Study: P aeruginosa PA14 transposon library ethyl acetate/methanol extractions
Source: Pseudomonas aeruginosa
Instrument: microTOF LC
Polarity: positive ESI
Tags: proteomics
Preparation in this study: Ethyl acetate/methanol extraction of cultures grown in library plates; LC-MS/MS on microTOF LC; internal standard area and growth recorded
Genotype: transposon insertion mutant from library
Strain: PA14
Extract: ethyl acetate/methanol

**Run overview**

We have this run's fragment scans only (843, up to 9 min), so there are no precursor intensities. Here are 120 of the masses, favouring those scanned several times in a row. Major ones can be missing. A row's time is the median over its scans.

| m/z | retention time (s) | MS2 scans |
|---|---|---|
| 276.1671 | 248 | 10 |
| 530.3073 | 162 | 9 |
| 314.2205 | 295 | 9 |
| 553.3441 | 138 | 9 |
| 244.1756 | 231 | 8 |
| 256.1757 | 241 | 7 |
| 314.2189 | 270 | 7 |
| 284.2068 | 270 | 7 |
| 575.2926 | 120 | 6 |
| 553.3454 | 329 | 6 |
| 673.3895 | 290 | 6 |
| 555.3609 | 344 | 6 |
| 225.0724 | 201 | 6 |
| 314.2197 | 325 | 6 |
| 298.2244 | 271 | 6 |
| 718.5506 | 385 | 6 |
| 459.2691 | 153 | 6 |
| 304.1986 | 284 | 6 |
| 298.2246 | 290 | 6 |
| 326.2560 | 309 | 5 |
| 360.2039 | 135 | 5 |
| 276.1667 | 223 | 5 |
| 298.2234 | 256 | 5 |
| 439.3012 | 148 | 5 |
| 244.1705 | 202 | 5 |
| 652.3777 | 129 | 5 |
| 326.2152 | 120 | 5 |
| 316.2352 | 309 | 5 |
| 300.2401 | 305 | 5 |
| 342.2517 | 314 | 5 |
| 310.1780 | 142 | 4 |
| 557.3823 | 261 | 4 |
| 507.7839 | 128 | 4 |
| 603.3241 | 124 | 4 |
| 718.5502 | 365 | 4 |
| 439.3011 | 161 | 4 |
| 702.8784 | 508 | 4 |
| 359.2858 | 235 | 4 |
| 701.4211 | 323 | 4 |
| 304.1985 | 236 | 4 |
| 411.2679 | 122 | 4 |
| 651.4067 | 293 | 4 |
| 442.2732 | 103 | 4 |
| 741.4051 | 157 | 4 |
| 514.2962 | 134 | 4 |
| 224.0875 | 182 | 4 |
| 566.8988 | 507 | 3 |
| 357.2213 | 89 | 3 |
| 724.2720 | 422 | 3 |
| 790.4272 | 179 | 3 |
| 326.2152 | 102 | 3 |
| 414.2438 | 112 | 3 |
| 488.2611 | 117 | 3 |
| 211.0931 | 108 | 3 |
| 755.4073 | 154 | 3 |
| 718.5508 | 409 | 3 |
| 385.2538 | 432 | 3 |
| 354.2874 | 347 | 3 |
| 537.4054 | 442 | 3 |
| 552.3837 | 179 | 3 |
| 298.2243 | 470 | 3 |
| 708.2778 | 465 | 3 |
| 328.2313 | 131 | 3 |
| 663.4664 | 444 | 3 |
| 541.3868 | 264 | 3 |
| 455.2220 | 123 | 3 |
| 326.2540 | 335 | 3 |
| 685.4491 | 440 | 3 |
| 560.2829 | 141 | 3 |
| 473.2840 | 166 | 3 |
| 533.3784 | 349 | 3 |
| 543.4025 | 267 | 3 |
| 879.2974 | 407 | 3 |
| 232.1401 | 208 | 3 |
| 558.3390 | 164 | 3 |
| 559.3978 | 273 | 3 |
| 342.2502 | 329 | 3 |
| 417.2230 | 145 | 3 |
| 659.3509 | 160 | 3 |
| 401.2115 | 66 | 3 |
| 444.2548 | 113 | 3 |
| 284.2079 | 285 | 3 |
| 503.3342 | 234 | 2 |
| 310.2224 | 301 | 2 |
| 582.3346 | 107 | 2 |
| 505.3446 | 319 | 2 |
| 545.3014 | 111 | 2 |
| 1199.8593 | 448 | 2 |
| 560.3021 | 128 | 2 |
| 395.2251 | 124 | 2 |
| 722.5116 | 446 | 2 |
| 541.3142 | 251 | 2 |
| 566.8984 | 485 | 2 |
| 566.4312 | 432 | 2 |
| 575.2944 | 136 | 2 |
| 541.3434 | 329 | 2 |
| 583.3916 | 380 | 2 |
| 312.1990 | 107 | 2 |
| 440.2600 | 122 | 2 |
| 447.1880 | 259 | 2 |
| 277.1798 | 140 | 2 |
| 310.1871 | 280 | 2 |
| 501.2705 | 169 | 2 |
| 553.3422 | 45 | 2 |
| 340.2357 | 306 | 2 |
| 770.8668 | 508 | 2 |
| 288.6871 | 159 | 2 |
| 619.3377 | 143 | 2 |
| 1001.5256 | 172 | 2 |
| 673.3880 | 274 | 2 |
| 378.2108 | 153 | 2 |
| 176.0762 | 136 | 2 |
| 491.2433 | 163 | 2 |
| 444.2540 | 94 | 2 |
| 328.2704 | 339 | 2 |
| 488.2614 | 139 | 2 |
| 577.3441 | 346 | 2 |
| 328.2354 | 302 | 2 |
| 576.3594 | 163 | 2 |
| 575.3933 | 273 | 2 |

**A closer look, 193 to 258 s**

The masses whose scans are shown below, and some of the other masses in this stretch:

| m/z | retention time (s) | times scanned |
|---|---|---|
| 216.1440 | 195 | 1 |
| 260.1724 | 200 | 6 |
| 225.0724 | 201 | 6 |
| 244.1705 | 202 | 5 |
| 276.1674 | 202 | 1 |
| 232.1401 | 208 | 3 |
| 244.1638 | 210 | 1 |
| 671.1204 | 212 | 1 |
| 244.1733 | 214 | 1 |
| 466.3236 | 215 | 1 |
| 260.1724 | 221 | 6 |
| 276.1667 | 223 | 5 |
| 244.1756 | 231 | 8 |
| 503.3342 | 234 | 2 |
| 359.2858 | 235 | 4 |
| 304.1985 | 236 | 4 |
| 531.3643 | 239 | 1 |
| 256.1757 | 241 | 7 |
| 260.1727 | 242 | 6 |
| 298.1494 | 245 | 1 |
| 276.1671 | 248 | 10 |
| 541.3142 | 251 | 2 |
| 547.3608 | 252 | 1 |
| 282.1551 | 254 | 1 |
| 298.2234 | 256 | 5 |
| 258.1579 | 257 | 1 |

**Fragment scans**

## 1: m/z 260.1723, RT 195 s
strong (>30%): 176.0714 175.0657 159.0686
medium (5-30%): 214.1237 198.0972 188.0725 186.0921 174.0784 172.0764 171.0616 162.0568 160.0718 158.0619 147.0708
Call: Probably not a sample metabolite as such: calcium adduct ion, CaC15H26N+. A better scan would help confirm this. (p = 0.56)

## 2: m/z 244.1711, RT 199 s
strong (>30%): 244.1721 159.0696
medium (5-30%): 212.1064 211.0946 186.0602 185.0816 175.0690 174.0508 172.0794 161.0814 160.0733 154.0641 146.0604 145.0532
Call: Ion C16H22NO+, likely [M+H]+ of C16H21NO; structure open.

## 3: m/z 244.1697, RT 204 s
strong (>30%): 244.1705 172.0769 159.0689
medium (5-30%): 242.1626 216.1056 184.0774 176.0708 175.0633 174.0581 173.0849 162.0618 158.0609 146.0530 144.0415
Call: Ion C16H22NO+, likely [M+H]+ of C16H21NO; structure open.

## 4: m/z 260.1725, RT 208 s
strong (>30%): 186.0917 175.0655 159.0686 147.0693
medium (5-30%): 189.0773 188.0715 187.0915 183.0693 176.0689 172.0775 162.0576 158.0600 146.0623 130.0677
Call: Probably not a sample metabolite as such: calcium adduct ion, CaC15H26N+. (p = 0.82)

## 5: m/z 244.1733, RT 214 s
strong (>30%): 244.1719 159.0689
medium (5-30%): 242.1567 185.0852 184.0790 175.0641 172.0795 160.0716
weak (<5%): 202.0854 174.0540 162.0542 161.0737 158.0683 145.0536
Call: C16H21NO, seen as [M+H]+; assigned to HHQ, CCCCCCCc1cc(=O)c2ccccc2[nH]1.

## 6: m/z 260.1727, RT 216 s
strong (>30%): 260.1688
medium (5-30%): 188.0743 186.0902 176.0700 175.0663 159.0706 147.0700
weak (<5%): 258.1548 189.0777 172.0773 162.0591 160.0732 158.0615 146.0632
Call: Probably not a sample metabolite as such: calcium adduct ion, CaC15H26N+. (p = 0.82)

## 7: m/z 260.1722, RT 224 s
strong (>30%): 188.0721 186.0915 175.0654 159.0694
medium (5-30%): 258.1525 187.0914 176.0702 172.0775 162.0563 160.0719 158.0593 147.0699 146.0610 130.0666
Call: Probably not a sample metabolite as such: calcium adduct ion, CaC15H26N+. (p = 0.82)

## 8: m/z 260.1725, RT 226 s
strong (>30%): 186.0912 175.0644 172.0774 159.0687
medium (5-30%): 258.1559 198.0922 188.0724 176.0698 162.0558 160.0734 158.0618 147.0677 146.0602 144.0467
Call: Probably not a sample metabolite as such: calcium adduct ion, CaC15H26N+. (p = 0.82)

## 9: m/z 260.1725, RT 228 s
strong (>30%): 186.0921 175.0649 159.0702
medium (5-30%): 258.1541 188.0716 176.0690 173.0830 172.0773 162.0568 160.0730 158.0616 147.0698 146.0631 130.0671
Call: Probably not a sample metabolite as such: calcium adduct ion, CaC15H26N+. (p = 0.70)

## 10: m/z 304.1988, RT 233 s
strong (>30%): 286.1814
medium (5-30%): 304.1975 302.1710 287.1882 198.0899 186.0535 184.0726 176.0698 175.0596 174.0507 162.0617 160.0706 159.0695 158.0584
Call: Probably not a sample metabolite as such: calcium adduct ion, CaC17H30NO+. (p = 0.57)

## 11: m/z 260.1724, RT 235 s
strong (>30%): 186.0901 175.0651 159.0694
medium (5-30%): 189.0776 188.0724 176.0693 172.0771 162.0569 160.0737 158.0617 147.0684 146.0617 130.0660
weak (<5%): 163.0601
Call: Probably not a sample metabolite as such: calcium adduct ion, CaC15H26N+. (p = 0.82)

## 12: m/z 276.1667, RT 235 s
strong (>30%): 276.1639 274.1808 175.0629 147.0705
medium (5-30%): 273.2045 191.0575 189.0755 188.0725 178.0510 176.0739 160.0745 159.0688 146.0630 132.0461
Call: Probably not a sample metabolite as such: calcium adduct ion, CaC15H26NO+. (p = 0.68)

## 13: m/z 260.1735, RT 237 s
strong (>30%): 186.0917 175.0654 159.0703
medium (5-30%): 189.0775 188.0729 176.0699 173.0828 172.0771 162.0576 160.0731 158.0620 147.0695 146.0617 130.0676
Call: Probably not a sample metabolite as such: calcium adduct ion, CaC15H26N+. (p = 0.82)

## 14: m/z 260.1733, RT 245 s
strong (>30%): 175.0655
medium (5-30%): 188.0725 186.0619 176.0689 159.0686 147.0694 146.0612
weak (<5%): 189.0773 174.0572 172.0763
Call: Probably not a sample metabolite as such: calcium adduct ion, CaC15H26N+. A better scan would help confirm this. (p = 0.66)

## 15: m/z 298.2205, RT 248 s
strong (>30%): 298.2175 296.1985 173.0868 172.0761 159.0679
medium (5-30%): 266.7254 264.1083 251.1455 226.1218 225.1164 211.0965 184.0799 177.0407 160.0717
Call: Ion formula probably C20H28NO+. A better scan would help confirm this.

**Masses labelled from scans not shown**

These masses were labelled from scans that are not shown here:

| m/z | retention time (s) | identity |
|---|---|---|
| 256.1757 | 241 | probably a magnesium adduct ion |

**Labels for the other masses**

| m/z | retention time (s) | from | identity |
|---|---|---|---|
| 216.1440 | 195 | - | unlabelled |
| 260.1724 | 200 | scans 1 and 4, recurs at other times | probably a calcium adduct ion (perhaps background, or a peak's tail) |
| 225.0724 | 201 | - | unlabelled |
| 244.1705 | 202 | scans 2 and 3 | probably C16H21NO [M+H]+ |
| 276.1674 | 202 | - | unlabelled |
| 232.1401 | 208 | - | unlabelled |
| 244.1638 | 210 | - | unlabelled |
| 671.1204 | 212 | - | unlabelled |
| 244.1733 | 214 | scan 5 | likely HHQ, C16H21NO [M+H]+ |
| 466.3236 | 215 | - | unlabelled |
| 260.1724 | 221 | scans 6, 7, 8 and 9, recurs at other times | probably a calcium adduct ion (perhaps background, or a peak's tail) |
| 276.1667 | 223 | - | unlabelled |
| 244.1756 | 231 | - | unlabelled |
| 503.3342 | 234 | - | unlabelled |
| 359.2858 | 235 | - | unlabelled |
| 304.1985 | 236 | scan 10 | probably a calcium adduct ion |
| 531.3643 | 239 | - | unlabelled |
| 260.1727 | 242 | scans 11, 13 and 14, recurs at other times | probably a calcium adduct ion (perhaps background, or a peak's tail) |
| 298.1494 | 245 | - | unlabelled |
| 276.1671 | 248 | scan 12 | probably a calcium adduct ion |
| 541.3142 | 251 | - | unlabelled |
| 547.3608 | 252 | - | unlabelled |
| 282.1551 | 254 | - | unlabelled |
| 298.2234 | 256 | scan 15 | tentatively C20H28NO+ |
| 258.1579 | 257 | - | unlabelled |